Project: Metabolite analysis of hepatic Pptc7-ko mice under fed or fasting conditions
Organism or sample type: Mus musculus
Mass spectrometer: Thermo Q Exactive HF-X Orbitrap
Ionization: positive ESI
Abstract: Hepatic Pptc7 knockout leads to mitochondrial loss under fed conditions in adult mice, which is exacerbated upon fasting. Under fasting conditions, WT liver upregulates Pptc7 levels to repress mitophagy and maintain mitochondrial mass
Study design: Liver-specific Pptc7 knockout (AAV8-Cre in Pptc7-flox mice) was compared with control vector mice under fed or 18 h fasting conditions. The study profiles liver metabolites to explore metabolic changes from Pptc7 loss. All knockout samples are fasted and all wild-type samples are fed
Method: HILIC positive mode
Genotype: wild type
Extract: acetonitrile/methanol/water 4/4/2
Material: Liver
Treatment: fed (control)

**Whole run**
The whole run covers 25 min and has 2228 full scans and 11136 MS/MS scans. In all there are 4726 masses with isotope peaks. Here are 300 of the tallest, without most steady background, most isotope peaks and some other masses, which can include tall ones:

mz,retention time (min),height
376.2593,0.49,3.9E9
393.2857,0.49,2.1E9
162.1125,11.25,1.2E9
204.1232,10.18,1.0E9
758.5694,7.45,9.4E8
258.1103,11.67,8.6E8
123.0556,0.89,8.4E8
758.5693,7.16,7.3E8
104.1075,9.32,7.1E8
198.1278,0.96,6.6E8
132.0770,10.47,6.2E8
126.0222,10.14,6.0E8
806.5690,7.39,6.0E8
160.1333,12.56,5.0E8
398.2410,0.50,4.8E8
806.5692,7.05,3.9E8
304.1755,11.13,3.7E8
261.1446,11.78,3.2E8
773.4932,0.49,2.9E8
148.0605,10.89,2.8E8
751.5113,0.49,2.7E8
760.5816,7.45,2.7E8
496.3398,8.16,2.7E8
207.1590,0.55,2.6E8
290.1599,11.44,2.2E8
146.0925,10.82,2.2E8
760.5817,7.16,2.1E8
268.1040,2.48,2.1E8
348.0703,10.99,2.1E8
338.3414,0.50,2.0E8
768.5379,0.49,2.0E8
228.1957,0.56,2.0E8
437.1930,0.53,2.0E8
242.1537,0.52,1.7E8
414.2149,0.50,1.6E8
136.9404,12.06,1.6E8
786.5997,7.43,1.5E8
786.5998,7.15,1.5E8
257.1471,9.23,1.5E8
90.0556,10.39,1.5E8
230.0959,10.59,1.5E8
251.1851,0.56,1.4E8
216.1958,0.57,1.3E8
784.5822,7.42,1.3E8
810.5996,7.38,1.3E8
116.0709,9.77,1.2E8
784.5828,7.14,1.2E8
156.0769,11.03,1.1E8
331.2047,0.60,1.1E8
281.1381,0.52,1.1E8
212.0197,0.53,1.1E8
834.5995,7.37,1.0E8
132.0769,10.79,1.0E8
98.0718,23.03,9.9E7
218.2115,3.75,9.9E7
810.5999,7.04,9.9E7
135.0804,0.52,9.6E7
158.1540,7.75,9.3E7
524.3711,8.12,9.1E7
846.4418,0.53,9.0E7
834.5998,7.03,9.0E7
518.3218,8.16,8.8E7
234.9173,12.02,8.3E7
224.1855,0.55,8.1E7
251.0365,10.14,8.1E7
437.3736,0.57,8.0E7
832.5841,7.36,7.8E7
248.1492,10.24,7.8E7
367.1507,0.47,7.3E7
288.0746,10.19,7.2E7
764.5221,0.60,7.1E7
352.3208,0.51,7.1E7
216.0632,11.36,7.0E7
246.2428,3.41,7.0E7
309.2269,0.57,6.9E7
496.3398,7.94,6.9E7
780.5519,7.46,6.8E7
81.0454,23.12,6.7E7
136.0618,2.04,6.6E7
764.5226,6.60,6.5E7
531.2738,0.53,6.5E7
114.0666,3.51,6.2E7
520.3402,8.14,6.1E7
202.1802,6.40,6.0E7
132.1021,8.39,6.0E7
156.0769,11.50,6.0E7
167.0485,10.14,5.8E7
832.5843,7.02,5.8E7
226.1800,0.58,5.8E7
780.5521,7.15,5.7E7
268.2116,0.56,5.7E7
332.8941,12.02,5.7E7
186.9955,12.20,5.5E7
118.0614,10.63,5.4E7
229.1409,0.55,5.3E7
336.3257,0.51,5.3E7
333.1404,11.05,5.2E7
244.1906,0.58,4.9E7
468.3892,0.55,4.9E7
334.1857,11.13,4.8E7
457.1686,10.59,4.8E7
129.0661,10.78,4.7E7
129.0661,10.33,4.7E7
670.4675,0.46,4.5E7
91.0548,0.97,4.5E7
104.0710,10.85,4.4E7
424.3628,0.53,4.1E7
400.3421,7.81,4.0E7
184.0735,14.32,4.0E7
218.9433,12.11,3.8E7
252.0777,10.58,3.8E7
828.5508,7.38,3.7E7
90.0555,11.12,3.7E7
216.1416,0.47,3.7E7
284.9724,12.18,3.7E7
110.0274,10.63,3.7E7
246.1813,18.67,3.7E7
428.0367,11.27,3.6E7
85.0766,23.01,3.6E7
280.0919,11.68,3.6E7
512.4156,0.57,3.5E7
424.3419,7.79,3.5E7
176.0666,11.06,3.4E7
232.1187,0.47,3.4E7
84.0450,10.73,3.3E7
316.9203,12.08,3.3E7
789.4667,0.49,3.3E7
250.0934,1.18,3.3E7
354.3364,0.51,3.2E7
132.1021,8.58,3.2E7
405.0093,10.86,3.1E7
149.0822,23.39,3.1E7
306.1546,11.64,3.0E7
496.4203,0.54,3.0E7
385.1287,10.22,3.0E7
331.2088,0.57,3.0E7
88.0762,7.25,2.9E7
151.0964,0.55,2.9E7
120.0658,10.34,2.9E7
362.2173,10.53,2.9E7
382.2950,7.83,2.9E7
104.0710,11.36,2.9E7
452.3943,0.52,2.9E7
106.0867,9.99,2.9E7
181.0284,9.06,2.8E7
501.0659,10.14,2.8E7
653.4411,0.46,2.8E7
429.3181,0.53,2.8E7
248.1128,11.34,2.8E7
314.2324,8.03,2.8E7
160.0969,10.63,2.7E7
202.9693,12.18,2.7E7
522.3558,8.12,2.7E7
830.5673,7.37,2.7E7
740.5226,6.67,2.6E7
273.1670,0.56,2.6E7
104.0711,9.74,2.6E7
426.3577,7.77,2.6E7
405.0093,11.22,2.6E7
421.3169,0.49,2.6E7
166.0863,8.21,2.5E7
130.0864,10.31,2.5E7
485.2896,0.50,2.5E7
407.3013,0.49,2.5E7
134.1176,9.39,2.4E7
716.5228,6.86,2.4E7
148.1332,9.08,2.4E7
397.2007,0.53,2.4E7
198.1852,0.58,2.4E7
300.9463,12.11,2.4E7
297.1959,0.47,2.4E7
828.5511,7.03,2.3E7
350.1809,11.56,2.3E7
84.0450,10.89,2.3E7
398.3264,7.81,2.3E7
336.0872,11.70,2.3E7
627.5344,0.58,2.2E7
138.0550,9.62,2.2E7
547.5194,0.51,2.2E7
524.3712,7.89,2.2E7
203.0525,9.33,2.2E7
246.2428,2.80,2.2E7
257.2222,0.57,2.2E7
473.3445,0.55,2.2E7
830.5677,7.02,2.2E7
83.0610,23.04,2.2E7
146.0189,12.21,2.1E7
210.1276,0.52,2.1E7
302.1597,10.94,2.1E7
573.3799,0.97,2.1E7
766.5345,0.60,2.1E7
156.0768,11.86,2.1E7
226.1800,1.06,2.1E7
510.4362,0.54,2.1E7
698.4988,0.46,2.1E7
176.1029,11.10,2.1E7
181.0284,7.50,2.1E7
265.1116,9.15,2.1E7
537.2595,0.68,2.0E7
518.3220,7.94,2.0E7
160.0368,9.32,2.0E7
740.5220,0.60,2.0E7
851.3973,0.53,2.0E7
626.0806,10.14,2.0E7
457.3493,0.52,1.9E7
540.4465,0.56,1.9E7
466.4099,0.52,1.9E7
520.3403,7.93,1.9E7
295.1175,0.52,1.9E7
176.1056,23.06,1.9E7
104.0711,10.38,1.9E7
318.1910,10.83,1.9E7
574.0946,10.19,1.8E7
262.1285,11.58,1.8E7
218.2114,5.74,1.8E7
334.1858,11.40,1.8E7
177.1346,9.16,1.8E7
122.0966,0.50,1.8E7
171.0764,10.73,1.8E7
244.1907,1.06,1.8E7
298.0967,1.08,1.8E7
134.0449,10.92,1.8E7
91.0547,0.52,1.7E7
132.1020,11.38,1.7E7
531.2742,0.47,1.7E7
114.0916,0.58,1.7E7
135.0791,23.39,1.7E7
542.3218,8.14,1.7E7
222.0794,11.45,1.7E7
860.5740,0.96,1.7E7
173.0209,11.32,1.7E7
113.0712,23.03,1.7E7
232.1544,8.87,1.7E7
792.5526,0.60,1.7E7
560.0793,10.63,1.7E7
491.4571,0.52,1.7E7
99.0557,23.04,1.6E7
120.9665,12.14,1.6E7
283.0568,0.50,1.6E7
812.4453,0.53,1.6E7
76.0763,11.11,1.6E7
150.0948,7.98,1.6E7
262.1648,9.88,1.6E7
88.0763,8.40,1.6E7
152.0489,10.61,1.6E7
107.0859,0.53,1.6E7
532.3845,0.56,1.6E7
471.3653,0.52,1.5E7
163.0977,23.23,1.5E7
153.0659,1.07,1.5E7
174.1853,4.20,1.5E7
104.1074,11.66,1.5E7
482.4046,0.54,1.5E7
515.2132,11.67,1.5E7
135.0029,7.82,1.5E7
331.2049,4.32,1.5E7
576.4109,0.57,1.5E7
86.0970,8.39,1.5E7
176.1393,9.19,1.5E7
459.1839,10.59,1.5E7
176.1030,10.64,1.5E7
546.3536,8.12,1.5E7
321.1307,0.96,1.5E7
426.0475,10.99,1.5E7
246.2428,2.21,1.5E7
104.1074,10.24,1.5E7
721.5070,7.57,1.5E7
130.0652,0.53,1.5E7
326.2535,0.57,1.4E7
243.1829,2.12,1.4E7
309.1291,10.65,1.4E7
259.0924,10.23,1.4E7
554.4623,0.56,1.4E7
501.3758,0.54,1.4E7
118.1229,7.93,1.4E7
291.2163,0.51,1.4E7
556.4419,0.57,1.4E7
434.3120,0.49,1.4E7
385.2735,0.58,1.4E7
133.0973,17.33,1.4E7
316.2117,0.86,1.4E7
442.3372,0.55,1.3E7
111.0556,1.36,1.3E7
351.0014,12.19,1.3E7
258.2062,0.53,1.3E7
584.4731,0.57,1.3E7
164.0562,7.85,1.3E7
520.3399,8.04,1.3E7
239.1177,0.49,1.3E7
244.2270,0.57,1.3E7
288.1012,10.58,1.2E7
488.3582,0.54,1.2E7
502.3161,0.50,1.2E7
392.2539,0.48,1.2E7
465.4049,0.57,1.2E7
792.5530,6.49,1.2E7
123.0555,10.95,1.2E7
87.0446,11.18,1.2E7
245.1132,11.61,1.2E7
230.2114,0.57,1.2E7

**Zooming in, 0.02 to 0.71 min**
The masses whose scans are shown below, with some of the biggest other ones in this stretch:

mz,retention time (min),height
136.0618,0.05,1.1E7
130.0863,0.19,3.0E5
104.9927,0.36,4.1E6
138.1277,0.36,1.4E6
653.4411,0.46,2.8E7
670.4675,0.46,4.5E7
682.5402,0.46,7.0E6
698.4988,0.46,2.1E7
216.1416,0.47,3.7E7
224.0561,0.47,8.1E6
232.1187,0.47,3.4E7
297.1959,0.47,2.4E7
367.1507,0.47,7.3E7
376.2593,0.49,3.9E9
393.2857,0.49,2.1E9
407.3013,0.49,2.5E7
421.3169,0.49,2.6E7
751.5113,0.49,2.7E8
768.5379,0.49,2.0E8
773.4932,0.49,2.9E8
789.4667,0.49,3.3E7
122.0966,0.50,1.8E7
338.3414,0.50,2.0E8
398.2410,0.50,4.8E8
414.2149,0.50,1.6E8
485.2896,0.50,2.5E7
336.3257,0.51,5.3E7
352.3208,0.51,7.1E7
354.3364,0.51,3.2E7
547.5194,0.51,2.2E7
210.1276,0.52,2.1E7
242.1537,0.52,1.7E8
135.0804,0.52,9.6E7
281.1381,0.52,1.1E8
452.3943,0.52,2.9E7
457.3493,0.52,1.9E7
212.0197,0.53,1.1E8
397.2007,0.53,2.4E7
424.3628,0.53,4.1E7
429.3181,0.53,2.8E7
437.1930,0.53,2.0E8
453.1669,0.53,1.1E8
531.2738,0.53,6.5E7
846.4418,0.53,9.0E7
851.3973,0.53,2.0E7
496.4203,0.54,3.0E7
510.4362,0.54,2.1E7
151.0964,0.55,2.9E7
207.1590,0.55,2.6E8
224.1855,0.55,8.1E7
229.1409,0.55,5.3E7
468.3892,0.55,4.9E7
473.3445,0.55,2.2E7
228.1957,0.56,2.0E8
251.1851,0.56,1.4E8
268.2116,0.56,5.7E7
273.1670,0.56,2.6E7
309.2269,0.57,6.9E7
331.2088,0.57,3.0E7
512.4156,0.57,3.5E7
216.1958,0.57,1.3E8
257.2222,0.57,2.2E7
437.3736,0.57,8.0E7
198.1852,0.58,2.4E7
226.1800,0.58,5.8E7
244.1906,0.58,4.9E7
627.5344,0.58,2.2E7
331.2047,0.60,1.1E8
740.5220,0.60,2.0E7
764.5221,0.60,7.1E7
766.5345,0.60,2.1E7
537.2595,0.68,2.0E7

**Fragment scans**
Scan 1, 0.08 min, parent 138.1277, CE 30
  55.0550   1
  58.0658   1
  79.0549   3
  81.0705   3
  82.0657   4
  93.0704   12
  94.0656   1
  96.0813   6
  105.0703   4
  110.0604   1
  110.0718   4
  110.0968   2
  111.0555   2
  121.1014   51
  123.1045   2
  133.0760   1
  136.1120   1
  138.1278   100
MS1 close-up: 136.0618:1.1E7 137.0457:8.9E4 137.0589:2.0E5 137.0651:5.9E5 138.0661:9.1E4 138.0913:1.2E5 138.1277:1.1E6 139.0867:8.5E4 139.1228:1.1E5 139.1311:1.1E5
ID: The ion is C9H16N+. Confidence 1.00.
Peak formulas, by exact mass:
- m/z 138.1278 precursor
- m/z 121.1014 C9H13+ (NH3 lost)
- m/z 96.0813 C6H10N+ (C3H6 lost)
- m/z 93.0704 C7H9+ (C2H7N lost)
- m/z 82.0657 C5H8N+ (C4H8 lost)
- m/z 81.0705 C6H9+ (C3H7N lost)
- m/z 79.0549 C6H7+ (C3H9N lost)

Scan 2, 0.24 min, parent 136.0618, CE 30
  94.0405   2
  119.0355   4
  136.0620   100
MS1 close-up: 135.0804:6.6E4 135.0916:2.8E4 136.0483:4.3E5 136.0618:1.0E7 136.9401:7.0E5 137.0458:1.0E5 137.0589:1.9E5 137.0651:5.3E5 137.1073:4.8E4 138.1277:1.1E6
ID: The ion is C5H6N5+. Confidence 1.00.
Peak formulas, by exact mass:
- m/z 136.0620 precursor
- m/z 119.0355 C5H3N4+ (NH3 lost)
- m/z 94.0405 C4H4N3+ (CH2N2 lost)

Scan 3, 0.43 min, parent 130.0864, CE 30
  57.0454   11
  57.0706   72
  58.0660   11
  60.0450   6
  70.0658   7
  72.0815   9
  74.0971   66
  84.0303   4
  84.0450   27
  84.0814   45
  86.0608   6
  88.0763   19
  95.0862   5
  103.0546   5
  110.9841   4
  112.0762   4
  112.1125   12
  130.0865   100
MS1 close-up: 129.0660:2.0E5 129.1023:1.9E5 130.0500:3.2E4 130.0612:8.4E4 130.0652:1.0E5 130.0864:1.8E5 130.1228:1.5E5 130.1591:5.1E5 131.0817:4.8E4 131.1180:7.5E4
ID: Likely formula C6H11NO2 ([M+H]+, ion C6H12NO2+). Confidence 0.87. The spectrum may be mixed.
Peak formulas, by exact mass:
- m/z 130.0865 precursor
- m/z 112.0762 C6H10NO+ (H2O lost)
- m/z 88.0763 C4H10NO+ (C2H2O lost)
- m/z 86.0608 C4H8NO+ (C2H4O lost)
- m/z 84.0814 C5H10N+ (CH2O2 lost)
- m/z 84.0450 C4H6NO+ (C2H6O lost)
- m/z 74.0971 C4H12N+ (C2O2 lost)
- m/z 72.0815 C4H10N+ (C2H2O2 lost)
- m/z 70.0658 C4H8N+ (C2H4O2 lost)
- m/z 60.0450 C2H6NO+ (C4H6O lost)
- m/z 58.0660 C3H8N+ (C3H4O2 lost)
- m/z 57.0706 C4H9+ (C2H3NO2 lost)
Candidates for C6H11NO2 [M+H]+, with the chance of each:
- Pipecolic acid, O=C(O)C1CCCCN1, p=0.17
- N-(2-methylpropyl)-2-oxoacetamide, CC(C)CNC(=O)C=O, p=0.04
- not listed, p=0.79

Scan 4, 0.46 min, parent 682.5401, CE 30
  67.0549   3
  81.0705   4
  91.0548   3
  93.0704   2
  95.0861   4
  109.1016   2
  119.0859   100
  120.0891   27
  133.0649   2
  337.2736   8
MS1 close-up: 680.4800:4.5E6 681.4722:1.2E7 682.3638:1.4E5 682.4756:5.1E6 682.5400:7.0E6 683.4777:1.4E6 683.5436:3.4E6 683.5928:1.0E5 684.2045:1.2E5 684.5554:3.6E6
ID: Ion formula probably C43H72NO5+. Confidence 0.57.
Peak formulas, by exact mass:
- m/z 119.0859 C9H11+
- m/z 95.0861 C7H11+
- m/z 81.0705 C6H9+

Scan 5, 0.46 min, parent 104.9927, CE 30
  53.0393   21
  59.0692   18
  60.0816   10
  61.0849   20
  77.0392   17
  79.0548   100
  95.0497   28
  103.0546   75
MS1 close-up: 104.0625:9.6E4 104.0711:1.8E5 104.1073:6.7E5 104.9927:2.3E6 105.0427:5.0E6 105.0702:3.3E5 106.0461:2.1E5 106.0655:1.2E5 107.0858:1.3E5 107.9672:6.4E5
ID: No confident formula. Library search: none. The spectrum may be mixed.

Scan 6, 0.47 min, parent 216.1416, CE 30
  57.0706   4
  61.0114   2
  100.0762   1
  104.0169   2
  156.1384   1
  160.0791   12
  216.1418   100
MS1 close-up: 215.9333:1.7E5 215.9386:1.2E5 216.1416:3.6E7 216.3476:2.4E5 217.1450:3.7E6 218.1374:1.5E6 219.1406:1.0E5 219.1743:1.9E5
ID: The ion is C11H22NOS+. Confidence 0.99.
Peak formulas, by exact mass:
- m/z 216.1418 precursor
- m/z 160.0791 C7H14NOS+ (C4H8 lost)
- m/z 156.1384 C9H18NO+ (C2H4S lost)
- m/z 104.0169 C3H6NOS+
- m/z 100.0762 C5H10NO+
- m/z 61.0114 C2H5S+
- m/z 57.0706 C4H9+

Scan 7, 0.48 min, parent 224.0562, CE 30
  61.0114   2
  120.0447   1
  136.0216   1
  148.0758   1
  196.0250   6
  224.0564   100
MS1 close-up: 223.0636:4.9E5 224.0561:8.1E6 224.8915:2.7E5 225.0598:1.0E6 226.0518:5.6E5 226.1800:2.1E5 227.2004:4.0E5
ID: Ion formula probably C11H14NS2+. Confidence 0.75.
Peak formulas, by exact mass:
- m/z 224.0564 precursor
- m/z 196.0250 C9H10NS2+ (C2H4 lost)
- m/z 136.0216 C7H6NS+ (C4H8S lost)
- m/z 61.0114 C2H5S+

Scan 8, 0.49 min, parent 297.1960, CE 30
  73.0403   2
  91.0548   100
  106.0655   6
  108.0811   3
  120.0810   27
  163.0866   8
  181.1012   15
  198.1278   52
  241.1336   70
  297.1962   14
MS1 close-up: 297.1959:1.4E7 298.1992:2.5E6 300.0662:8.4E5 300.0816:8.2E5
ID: [M+H]+ of C19H24N2O, probably 1,1-dibenzyl-3-tert-butylurea, CC(C)(C)NC(=O)N(Cc1ccccc1)Cc1ccccc1. Confidence 0.78.
Peak formulas, by exact mass:
- m/z 297.1962 precursor
- m/z 241.1336 C15H17N2O+ (piece *NC(=O)N(Cc1ccccc1)Cc1ccccc1)
- m/z 198.1278 C14H16N+ (piece *N(Cc1ccccc1)Cc1ccccc1)
- m/z 181.1012 C14H13+
- m/z 163.0866 C9H11N2O+
- m/z 120.0810 C8H10N+
- m/z 106.0655 C7H8N+
- m/z 91.0548 C7H7+ benzyl/tropylium
Candidates for C19H24N2O [M+H]+, with the chance of each:
- 1,1-dibenzyl-3-tert-butylurea, CC(C)(C)NC(=O)N(Cc1ccccc1)Cc1ccccc1, p=0.78
- not listed, p=0.22

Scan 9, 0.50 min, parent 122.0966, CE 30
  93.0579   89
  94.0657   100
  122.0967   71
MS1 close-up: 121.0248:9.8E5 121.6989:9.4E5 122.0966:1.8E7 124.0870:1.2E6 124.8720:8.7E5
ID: Likely formula C8H11N ([M+H]+, ion C8H12N+). Confidence 0.95. Class: Pyridines and derivatives.
Peak formulas, by exact mass:
- m/z 122.0967 precursor
- m/z 94.0657 C6H8N+ (C2H4 lost)
- m/z 93.0579 C6H7N+•
Candidates for C8H11N [M+H]+, with the chance of each:
- N-ethylaniline, CCNc1ccccc1, p=0.39
- Propylpyridine, CCCc1ccccn1, p=0.19
- 5-Ethyl-2-methylpyridine, CCc1ccc(C)nc1, p=0.18
- not listed, p=0.24

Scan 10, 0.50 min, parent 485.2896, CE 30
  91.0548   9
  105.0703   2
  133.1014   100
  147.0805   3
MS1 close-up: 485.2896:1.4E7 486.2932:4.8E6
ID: C29H40O6, [M+H]+: c1cc(C2OC(C(O)CO)C3OC(c4ccc(CCC)cc4)OC(CCC)C3O2)ccc1CCC or an isomer (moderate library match). Belongs to Benzenoids / Benzene and substituted derivatives.
Peak formulas, by exact mass:
- m/z 147.0805 C10H11O+
- m/z 133.1014 C10H13+
- m/z 105.0703 C8H9+
- m/z 91.0548 C7H7+

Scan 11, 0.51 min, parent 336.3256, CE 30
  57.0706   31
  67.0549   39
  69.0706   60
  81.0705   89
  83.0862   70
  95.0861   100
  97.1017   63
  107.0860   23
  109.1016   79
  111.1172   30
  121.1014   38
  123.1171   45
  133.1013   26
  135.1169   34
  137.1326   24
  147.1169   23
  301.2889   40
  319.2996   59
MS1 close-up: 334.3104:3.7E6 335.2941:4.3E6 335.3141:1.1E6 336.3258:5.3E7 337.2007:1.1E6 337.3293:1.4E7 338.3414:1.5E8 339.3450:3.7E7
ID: Likely formula C22H41NO ([M+H]+, ion C22H42NO+). Confidence 0.94.
Peak formulas, by exact mass:
- m/z 147.1169 C11H15+
- m/z 137.1326 C10H17+
- m/z 135.1169 C10H15+
- m/z 133.1013 C10H13+
- m/z 123.1171 C9H15+
- m/z 121.1014 C9H13+
- m/z 111.1172 C8H15+
- m/z 109.1016 C8H13+
- m/z 107.0860 C8H11+
- m/z 97.1017 C7H13+
- m/z 95.0861 C7H11+
- m/z 83.0862 C6H11+
- m/z 81.0705 C6H9+
- m/z 69.0706 C5H9+
- m/z 67.0549 C5H7+
- m/z 57.0706 C4H9+

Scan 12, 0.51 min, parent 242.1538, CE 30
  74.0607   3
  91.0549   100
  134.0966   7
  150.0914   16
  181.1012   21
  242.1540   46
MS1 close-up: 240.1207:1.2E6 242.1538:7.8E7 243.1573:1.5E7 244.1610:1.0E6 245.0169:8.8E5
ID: The ion is C16H20NO+. Confidence 1.00. Class: Benzene and substituted derivatives.
Peak formulas, by exact mass:
- m/z 242.1540 precursor
- m/z 181.1012 C14H13+ (C2H7NO lost)
- m/z 150.0914 C9H12NO+ (C7H8 lost)
- m/z 134.0966 C9H12N+
- m/z 91.0549 C7H7+

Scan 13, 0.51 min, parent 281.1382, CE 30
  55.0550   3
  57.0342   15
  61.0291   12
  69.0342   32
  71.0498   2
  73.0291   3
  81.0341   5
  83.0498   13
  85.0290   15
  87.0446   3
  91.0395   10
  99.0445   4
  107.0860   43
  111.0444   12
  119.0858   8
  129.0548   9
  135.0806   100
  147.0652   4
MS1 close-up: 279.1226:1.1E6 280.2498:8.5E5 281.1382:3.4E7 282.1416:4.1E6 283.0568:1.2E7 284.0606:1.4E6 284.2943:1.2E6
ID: The ion is C15H21O5+. Confidence 1.00.
Peak formulas, by exact mass:
- m/z 147.0652 C6H11O4+
- m/z 135.0806 C9H11O+
- m/z 129.0548 C6H9O3+
- m/z 119.0858 C9H11+
- m/z 111.0444 C6H7O2+
- m/z 107.0860 C8H11+
- m/z 91.0395 C3H7O3+
- m/z 85.0290 C4H5O2+
- m/z 83.0498 C5H7O+
- m/z 81.0341 C5H5O+
- m/z 69.0342 C4H5O+
- m/z 61.0291 C2H5O2+
- m/z 57.0342 C3H5O+
Candidates for C15H22O6 [M+H-H2O]+, with the chance of each:
- Cc1ccc(C2OC(CO)C(O)C(C(O)CO)O2)cc1C, p=0.27
- Cc1ccc(C2OCC(O)C(C(O)C(O)CO)O2)cc1C, p=0.09
- Cc1ccc(C2OCC(O)C(C(O)C(O)CO)O2)c(C)c1, p=0.07
- not listed, p=0.57

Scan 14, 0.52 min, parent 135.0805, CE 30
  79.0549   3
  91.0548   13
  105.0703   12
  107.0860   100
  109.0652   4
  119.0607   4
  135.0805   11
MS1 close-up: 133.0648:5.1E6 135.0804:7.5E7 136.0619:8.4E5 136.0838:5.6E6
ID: Appears at about the same time as scan 13, whose fragments include this mass, so it may be a piece formed before the scan. Going by this scan only: The ion is C9H11O+. Confidence 1.00. Class: Benzene and substituted derivatives.
Peak formulas, by exact mass:
- m/z 135.0805 precursor
- m/z 107.0860 C8H11+ (CO lost)
- m/z 105.0703 C8H9+ (CH2O lost)
- m/z 91.0548 C7H7+ (C2H4O lost)

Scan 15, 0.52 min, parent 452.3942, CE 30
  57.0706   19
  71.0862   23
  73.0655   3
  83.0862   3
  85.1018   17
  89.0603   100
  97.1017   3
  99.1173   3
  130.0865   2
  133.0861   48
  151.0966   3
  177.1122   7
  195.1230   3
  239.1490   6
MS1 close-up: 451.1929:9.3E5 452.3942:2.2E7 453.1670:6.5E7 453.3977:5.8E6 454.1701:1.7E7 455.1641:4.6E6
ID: Tentatively CCCCCCCCCCCCCCOCCOCCOCCOCCOCCO or a related isomer (C24H50O6, [M+NH4]+). Confidence 0.54. Class: Organooxygen compounds.
Peak formulas, by exact mass:
- m/z 239.1490 C10H23O6+
- m/z 85.1018 C6H13+
- m/z 71.0862 C5H11+
- m/z 57.0706 C4H9+

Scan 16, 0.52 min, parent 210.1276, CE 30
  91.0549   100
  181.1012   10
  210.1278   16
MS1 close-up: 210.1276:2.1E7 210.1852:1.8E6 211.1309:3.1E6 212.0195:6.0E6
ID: The ion is C15H16N+. Confidence 0.95.
Peak formulas, by exact mass:
- m/z 210.1278 precursor
- m/z 181.1012 C14H13+ (CH3N lost)
- m/z 91.0549 C7H7+

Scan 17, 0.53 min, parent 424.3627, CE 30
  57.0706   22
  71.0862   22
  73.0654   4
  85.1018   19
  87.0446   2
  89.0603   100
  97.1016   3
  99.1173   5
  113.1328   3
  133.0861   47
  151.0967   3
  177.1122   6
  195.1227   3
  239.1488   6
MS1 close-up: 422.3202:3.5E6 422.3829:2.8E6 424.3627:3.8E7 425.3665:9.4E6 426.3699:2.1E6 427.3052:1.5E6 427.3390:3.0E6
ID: Tentatively Laureth-5, CCCCCCCCCCCCOCCOCCOCCOCCOCCO or a related isomer (C22H46O6, [M+NH4]+). Confidence 0.69.
Peak formulas, by exact mass:
- m/z 99.1173 C7H15+
- m/z 85.1018 C6H13+
- m/z 71.0862 C5H11+
- m/z 57.0706 C4H9+

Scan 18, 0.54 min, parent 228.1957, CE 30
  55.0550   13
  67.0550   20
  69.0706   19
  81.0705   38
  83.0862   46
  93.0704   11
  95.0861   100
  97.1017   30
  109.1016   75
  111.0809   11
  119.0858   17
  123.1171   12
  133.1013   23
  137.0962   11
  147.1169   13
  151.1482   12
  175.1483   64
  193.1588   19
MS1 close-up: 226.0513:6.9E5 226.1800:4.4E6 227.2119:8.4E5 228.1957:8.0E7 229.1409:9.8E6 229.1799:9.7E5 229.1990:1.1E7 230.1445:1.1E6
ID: The ion is C13H26NO2+. Confidence 1.00. Class: Fatty Acyls.
Peak formulas, by exact mass:
- m/z 193.1588 C13H21O+ (H2O + NH3 lost)
- m/z 175.1483 C13H19+ (2 H2O + NH3 lost)
- m/z 151.1482 C11H19+ (C2H7NO2 lost)
- m/z 147.1169 C11H15+
- m/z 133.1013 C10H13+
- m/z 123.1171 C9H15+
- m/z 119.0858 C9H11+
- m/z 111.0809 C7H11O+
- m/z 109.1016 C8H13+
- m/z 97.1017 C7H13+
- m/z 95.0861 C7H11+
- m/z 93.0704 C7H9+
- m/z 83.0862 C6H11+
- m/z 81.0705 C6H9+
- m/z 69.0706 C5H9+
- m/z 67.0550 C5H7+
- m/z 55.0550 C4H7+

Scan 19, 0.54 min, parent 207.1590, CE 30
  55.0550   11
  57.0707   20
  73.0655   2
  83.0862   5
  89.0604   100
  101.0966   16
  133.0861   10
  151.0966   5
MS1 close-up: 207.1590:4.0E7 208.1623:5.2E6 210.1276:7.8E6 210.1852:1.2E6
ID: [M+H]+ of C10H22O4: Triethylene glycol monobutyl ether, CCCCOCCOCCOCCO. Confidence 0.92. Class: Organooxygen compounds.
Peak formulas, by exact mass:
- m/z 151.0966 C6H15O4+ (piece *OCCOCCOCCO)
- m/z 133.0861 C6H13O3+ (piece *CCOCCOCCO)
- m/z 101.0966 C6H13O+ (piece *CCOCCCC)
- m/z 89.0604 C4H9O2+ (piece *CCOCCO)
- m/z 83.0862 C6H11+
- m/z 57.0707 C4H9+ (piece *CCCC)
- m/z 55.0550 C4H7+
Candidates for C10H22O4 [M+H]+, with the chance of each:
- Triethylene glycol monobutyl ether, CCCCOCCOCCOCCO, p=0.92
- not listed, p=0.08

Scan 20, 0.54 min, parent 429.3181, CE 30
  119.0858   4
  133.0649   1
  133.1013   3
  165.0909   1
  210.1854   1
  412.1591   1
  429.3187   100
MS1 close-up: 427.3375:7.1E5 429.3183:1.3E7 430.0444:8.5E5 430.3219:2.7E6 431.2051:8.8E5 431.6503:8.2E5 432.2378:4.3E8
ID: Comes out with scan 17, and the two masses fit one molecule, C22H46O6, as [M+NH4]+ there and [M+Na]+ here. Tentatively Laureth-5, CCCCCCCCCCCCOCCOCCOCCOCCOCCO or a related isomer (C22H46O6, [M+Na]+). Confidence 0.64. Class: Organooxygen compounds. Another ion of the same compound would help confirm this.
Peak formulas, by exact mass:
- m/z 429.3187 precursor
- m/z 165.0909 C10H13O2+
- m/z 133.1013 C10H13+
- m/z 133.0649 C9H9O+
- m/z 119.0858 C9H11+

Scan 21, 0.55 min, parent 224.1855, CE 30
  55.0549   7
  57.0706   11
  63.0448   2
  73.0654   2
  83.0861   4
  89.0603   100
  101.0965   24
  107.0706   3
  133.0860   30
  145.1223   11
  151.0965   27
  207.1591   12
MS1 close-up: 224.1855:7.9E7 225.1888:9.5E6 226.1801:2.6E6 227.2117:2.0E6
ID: Appears at about the same time as scan 19, and together they fit one molecule, C10H22O4, as [M+H]+ there and [M+NH4]+ here. [M+NH4]+ of C10H22O4: Triethylene glycol monobutyl ether, CCCCOCCOCCOCCO. Confidence 0.99. Class: Organooxygen compounds.
Peak formulas, by exact mass:
- m/z 207.1591 C10H23O4+ (NH3 lost)
- m/z 151.0965 C6H15O4+ (piece *OCCOCCOCCO)
- m/z 145.1223 C8H17O2+ (piece *CCOCCOCCCC)
- m/z 101.0965 C6H13O+ (piece *CCOCCCC)
- m/z 89.0603 C4H9O2+ (piece *CCOCCO)
- m/z 83.0861 C6H11+
- m/z 57.0706 C4H9+ (piece *CCCC)
- m/z 55.0549 C4H7+
Candidates for C10H22O4 [M+NH4]+, with the chance of each:
- Triethylene glycol monobutyl ether, CCCCOCCOCCOCCO, p=0.99
- not listed, p=0.01

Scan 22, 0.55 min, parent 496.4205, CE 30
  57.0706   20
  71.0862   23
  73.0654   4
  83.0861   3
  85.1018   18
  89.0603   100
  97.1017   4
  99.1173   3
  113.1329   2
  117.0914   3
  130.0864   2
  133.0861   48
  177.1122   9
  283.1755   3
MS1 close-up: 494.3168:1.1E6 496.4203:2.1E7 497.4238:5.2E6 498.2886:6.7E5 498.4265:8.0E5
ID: Tentatively 3,6,9,12,15,18-Hexaoxadotriacontan-1-ol, CCCCCCCCCCCCCCOCCOCCOCCOCCOCCOCCO or a related isomer (C26H54O7, [M+NH4]+). Confidence 0.59. Class: Organooxygen compounds.
Peak formulas, by exact mass:
- m/z 85.1018 C6H13+
- m/z 73.0654 C4H9O+
- m/z 71.0862 C5H11+
- m/z 57.0706 C4H9+

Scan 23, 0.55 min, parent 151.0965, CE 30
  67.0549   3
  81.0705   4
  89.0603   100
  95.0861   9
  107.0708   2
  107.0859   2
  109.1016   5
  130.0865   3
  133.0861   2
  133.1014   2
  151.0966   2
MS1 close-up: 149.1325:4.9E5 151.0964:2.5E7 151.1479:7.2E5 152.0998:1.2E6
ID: The ion is C6H15O4+. Possibly formed in the source. Confidence 1.00.
Peak formulas, by exact mass:
- m/z 151.0966 precursor
- m/z 89.0603 C4H9O2+ (C2H6O2 lost)

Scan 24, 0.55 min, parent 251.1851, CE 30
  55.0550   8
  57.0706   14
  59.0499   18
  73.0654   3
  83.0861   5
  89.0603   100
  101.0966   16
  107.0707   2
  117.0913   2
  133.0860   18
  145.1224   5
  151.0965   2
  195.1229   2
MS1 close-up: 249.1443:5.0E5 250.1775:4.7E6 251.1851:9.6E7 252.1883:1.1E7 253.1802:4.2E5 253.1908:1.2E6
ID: [M+H]+ of Tetraethyleneglycol monobutyl ether (C12H26O5); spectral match. CCCCOCCOCCOCCOCCO.
Peak formulas, by exact mass:
- m/z 195.1229 C8H19O5+ (piece *OCCOCCOCCOCCO)
- m/z 151.0965 C6H15O4+ (piece *OCCOCCOCCO)
- m/z 145.1224 C8H17O2+ (piece *CCOCCOCCCC)
- m/z 133.0860 C6H13O3+ (piece *CCOCCOCCO)
- m/z 117.0913 C6H13O2+ (piece *OCCOCCCC)
- m/z 107.0707 C4H11O3+ (piece *OCCOCCO)
- m/z 101.0966 C6H13O+ (piece *CCOCCCC)
- m/z 89.0603 C4H9O2+ (piece *CCOCCO)
- m/z 83.0861 C6H11+
- m/z 73.0654 C4H9O+ (piece *OCCCC)
- m/z 59.0499 C3H7O+
- m/z 57.0706 C4H9+ (piece *CCCC)
- m/z 55.0550 C4H7+

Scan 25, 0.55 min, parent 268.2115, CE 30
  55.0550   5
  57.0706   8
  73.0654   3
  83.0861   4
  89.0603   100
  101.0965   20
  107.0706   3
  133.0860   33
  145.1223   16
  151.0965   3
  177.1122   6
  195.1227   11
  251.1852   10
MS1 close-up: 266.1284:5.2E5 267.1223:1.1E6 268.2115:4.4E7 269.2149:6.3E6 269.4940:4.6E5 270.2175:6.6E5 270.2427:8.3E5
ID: Comes out with scan 24, and together they fit one molecule, C12H26O5, as [M+H]+ there and [M+NH4]+ here. [M+NH4]+ of C12H26O5: Tetraethyleneglycol monobutyl ether, CCCCOCCOCCOCCOCCO. Confidence 0.91. Class: Organooxygen compounds.
Peak formulas, by exact mass:
- m/z 195.1227 C8H19O5+ (piece *OCCOCCOCCOCCO)
- m/z 145.1223 C8H17O2+ (piece *CCOCCOCCCC)
- m/z 133.0860 C6H13O3+ (piece *CCOCCOCCO)
- m/z 101.0965 C6H13O+ (piece *CCOCCCC)
- m/z 89.0603 C4H9O2+ (piece *CCOCCO)
- m/z 83.0861 C6H11+
- m/z 57.0706 C4H9+ (piece *CCCC)
- m/z 55.0550 C4H7+
Candidates for C12H26O5 [M+NH4]+, with the chance of each:
- Tetraethyleneglycol monobutyl ether, CCCCOCCOCCOCCOCCO, p=0.91
- not listed, p=0.09

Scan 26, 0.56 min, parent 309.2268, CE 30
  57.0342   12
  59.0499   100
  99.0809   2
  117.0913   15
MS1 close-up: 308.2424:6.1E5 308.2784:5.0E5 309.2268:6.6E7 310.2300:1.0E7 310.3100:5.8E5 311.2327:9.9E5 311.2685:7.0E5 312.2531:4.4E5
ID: Likely formula C15H32O6 ([M+H]+, ion C15H33O6+). Confidence 1.00. Class: Organooxygen compounds.
Peak formulas, by exact mass:
- m/z 117.0913 C6H13O2+
- m/z 59.0499 C3H7O+
- m/z 57.0342 C3H5O+
Candidates for C15H32O6 [M+H]+, with the chance of each:
- PPG (5), CC(O)COC(C)COC(C)COC(C)COC(C)CO, p=0.28
- CC(O)COCC(C)OC(C)COCC(C)OC(C)CO, p=0.08
- CC(O)COC(C)COCC(C)OCC(C)OCC(C)O, p=0.04
- OCCCOCCCOCCCOCCCOCCCO, p=0.03
- not listed, p=0.57

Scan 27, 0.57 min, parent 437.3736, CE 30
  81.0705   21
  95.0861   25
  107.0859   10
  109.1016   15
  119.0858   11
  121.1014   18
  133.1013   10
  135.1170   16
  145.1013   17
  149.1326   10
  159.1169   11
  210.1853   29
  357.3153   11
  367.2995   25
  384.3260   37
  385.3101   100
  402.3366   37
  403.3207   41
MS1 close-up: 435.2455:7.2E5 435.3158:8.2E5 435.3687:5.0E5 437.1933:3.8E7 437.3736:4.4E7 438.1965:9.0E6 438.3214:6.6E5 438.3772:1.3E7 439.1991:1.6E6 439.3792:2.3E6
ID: By mass alone: 149.1326 C11H17+, 145.1013 C11H13+, 135.1170 C10H15+, 133.1013 C10H13+, 121.1014 C9H13+, 119.0858 C9H11+, 109.1016 C8H13+, 107.0859 C8H11+, 95.0861 C7H11+, 81.0705 C6H9+. No confident formula. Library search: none.

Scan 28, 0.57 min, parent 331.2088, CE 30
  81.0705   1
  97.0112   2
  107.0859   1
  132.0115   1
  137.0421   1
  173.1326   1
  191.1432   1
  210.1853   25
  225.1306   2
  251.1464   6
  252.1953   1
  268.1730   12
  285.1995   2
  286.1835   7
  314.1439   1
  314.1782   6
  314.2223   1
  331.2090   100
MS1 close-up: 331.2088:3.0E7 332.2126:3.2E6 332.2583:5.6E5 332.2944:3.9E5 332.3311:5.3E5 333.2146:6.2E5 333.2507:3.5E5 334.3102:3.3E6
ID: Comes out with scan 26, and together they fit one molecule, C15H32O6, as [M+H]+ there and [M+Na]+ here. So this ion is probably C15H32NaO6+.

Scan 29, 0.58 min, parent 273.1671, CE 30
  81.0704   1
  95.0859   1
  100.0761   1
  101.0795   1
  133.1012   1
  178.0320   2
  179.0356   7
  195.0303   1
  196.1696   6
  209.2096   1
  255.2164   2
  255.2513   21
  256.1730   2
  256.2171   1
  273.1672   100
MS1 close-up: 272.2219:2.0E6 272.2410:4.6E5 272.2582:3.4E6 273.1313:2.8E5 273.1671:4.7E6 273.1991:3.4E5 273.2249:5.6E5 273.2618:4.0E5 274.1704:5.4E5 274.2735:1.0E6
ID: Comes out with scan 24, and the two masses fit one molecule, C12H26O5, as [M+H]+ there and [M+Na]+ here. So this ion is probably C12H26NaO5+.

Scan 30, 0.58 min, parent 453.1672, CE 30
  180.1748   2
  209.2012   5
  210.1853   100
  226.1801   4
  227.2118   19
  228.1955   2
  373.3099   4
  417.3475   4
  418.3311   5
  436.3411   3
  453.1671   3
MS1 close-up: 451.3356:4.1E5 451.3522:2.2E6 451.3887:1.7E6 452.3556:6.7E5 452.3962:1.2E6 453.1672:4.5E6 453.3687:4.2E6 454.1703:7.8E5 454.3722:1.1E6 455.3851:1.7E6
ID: Ion formula probably C24H30KO6+. This scan alone may not settle the call. Some main peaks are unassigned, so the spectrum may be mixed.

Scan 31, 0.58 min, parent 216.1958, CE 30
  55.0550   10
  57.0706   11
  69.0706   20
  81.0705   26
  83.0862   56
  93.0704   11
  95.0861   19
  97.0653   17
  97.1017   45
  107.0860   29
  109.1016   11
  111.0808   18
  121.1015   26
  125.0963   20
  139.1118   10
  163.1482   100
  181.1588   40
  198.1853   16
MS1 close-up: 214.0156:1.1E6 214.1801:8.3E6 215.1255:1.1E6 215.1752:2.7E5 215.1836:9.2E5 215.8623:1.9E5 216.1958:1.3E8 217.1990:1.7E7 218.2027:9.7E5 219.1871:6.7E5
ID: The ion is C12H26NO2+. Confidence 1.00. Class: Fatty Acyls.
Peak formulas, by exact mass:
- m/z 198.1853 C12H24NO+ (H2O lost)
- m/z 181.1588 C12H21O+ (H2O + NH3 lost)
- m/z 163.1482 C12H19+ (2 H2O + NH3 lost)
- m/z 139.1118 C9H15O+
- m/z 121.1015 C9H13+
- m/z 111.0808 C7H11O+
- m/z 109.1016 C8H13+
- m/z 107.0860 C8H11+
- m/z 97.1017 C7H13+
- m/z 97.0653 C6H9O+
- m/z 95.0861 C7H11+
- m/z 93.0704 C7H9+
- m/z 83.0862 C6H11+
- m/z 81.0705 C6H9+
- m/z 69.0706 C5H9+
- m/z 57.0706 C4H9+
- m/z 55.0550 C4H7+

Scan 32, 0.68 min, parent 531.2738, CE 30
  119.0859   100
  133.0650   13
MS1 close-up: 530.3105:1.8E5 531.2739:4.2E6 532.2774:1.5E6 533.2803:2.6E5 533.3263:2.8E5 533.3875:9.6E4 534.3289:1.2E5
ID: Ranked ion formulas (unconfirmed): C33H39O6+ 0.88. If right, neutral C33H38O6, [M+H]+. Under C33H39O6+: peaks explained: 133.0650 C9H9O+, 119.0859 C9H11+. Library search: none.

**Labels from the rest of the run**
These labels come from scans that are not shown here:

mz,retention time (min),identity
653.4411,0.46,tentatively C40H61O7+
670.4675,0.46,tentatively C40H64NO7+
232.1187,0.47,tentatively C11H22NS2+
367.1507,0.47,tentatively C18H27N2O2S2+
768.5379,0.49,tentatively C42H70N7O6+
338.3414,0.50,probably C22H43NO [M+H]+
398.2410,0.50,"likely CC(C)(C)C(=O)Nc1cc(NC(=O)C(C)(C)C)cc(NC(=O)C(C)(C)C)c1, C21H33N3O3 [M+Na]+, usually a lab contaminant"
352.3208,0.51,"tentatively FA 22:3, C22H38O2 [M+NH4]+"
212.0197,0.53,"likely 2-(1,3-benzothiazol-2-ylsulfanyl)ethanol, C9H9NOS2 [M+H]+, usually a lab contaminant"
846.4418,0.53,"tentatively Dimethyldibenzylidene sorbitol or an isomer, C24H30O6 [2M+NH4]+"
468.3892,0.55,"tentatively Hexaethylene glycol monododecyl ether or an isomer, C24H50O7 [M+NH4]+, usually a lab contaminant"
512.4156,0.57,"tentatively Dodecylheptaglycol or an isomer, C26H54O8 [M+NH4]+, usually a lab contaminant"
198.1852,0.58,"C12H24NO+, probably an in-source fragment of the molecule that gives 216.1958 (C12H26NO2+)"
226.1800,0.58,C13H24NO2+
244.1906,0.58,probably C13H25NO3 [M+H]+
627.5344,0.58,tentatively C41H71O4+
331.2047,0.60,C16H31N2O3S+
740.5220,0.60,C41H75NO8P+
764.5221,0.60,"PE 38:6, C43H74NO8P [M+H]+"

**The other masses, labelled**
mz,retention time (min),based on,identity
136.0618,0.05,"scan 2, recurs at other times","C5H6N5+ (perhaps background, or a peak's tail)"
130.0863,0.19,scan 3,probably C6H11NO2 [M+H]+ (the spectrum may be mixed)
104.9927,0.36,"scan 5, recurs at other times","unlabelled (perhaps background, or a peak's tail)"
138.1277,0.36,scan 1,C9H16N+
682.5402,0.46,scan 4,tentatively C43H72NO5+
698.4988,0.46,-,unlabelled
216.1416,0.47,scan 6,C11H22NOS+
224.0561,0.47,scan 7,tentatively C11H14NS2+
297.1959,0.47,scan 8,"likely 1,1-dibenzyl-3-tert-butylurea, C19H24N2O [M+H]+"
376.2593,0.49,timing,"probably [M+H]+ of the molecule that gives 398.2410 (C21H33N3O3), usually a lab contaminant"
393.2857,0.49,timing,"probably [M+NH4]+ of the molecule that gives 398.2410 (C21H33N3O3), usually a lab contaminant"
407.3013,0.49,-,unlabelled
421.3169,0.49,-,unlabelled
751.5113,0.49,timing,"probably [2M+H]+ of the molecule that gives 398.2410 (C21H33N3O3), usually a lab contaminant"
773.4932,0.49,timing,"probably [2M+Na]+ of the molecule that gives 398.2410 (C21H33N3O3), usually a lab contaminant"
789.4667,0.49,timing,"probably [2M+K]+ of the molecule that gives 398.2410 (C21H33N3O3), usually a lab contaminant"
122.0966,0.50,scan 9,probably C8H11N [M+H]+
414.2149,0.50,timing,"probably [M+K]+ of the molecule that gives 398.2410 (C21H33N3O3), usually a lab contaminant"
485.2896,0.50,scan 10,"tentatively CCCc1ccc(C2OC(C(O)CO)C3OC(c4ccc(CCC)cc4)OC(CCC)C3O2)cc1 or an isomer, C29H40O6 [M+H]+"
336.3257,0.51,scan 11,probably C22H41NO [M+H]+
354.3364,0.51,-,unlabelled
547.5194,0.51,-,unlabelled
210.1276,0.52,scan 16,C15H16N+
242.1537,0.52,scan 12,C16H20NO+
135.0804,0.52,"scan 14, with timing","C9H11O+, probably an in-source fragment of the molecule that gives 281.1381 (C15H21O5+)"
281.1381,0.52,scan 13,C15H21O5+
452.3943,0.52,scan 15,"tentatively CCCCCCCCCCCCCCOCCOCCOCCOCCOCCO or an isomer, C24H50O6 [M+NH4]+, usually a lab contaminant"
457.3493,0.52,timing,"probably [M+Na]+ of the molecule that gives 452.3943 (tentatively CCCCCCCCCCCCCCOCCOCCOCCOCCOCCO or an isomer), usually a lab contaminant"
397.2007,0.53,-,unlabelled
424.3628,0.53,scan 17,"tentatively Laureth-5 or an isomer, C22H46O6 [M+NH4]+, usually a lab contaminant"
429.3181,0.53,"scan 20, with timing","probably [M+Na]+ of the molecule that gives 424.3628 (tentatively Laureth-5 or an isomer), usually a lab contaminant"
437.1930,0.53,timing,probably [M+Na]+ of the molecule that gives 453.1669 (tentatively C24H30O6)
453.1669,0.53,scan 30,"tentatively C24H30KO6+ (the spectrum may be mixed), which with 437.1930 fits [M+K]+ of C24H30O6"
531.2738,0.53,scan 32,unlabelled
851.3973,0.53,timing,probably [2M+Na]+ of the molecule that gives 846.4418 (tentatively Dimethyldibenzylidene sorbitol or an isomer)
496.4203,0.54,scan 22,"tentatively 3,6,9,12,15,18-Hexaoxadotriacontan-1-ol or an isomer, C26H54O7 [M+NH4]+, usually a lab contaminant"
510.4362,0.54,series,"likely a PEG-type polymer or detergent, one of a series with steps of C2H4O"
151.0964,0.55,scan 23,C6H15O4+
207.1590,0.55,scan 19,"Triethylene glycol monobutyl ether, C10H22O4 [M+H]+, usually a lab contaminant"
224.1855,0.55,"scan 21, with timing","probably [M+NH4]+ of the molecule that gives 207.1590 (Triethylene glycol monobutyl ether), usually a lab contaminant"
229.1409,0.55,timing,"probably [M+Na]+ of the molecule that gives 207.1590 (Triethylene glycol monobutyl ether), usually a lab contaminant"
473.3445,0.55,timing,"probably [M+Na]+ of the molecule that gives 468.3892 (tentatively Hexaethylene glycol monododecyl ether or an isomer), usually a lab contaminant"
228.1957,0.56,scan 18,C13H26NO2+
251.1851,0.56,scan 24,"putatively Tetraethyleneglycol monobutyl ether, C12H26O5 [M+H]+, usually a lab contaminant"
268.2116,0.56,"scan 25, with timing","probably [M+NH4]+ of the molecule that gives 251.1851 (putatively Tetraethyleneglycol monobutyl ether), usually a lab contaminant"
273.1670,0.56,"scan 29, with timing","probably [M+Na]+ of the molecule that gives 251.1851 (putatively Tetraethyleneglycol monobutyl ether), usually a lab contaminant"
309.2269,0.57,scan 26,probably C15H32O6 [M+H]+
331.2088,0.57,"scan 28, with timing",probably [M+Na]+ of the molecule that gives 309.2269 (C15H32O6)
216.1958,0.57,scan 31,C12H26NO2+
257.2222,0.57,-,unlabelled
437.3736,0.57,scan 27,unlabelled
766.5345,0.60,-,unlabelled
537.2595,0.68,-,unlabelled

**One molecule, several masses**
- At 0.50 min, 7 masses probably come from one molecule, likely CC(C)(C)C(=O)Nc1cc(NC(=O)C(C)(C)C)cc(NC(=O)C(C)(C)C)c1 (C21H33N3O3), usually a lab contaminant: 398.2410 [M+Na]+, 376.2593 [M+H]+, 393.2857 [M+NH4]+, 414.2149 [M+K]+, 751.5113 [2M+H]+, 773.4932 [2M+Na]+ and 789.4667 [2M+K]+.
- At 0.52 min, 2 masses probably come from one molecule, tentatively CCCCCCCCCCCCCCOCCOCCOCCOCCOCCO or an isomer (C24H50O6), usually a lab contaminant: 452.3943 [M+NH4]+ and 457.3493 [M+Na]+.
- At 0.53 min, 2 masses probably come from one molecule, tentatively Laureth-5 or an isomer (C22H46O6), usually a lab contaminant: 424.3628 [M+NH4]+ and 429.3181 [M+Na]+.
- At 0.53 min, 2 masses probably come from one molecule, tentatively Dimethyldibenzylidene sorbitol or an isomer (C24H30O6): 846.4418 [2M+NH4]+ and 851.3973 [2M+Na]+.
- At 0.53 min, 2 masses probably come from one molecule, C24H30O6: 453.1669 [M+K]+ and 437.1930 [M+Na]+.
- At 0.55 min, 3 masses probably come from one molecule, Triethylene glycol monobutyl ether (C10H22O4), usually a lab contaminant: 207.1590 [M+H]+, 229.1409 [M+Na]+ and 224.1855 [M+NH4]+.
- At 0.55 min, 2 masses probably come from one molecule, tentatively Hexaethylene glycol monododecyl ether or an isomer (C24H50O7), usually a lab contaminant: 468.3892 [M+NH4]+ and 473.3445 [M+Na]+.
- At 0.56 min, 3 masses probably come from one molecule, putatively Tetraethyleneglycol monobutyl ether (C12H26O5), usually a lab contaminant: 251.1851 [M+H]+, 273.1670 [M+Na]+ and 268.2116 [M+NH4]+.
- At 0.57 min, 2 masses probably come from one molecule, C15H32O6: 309.2269 [M+H]+ and 331.2088 [M+Na]+.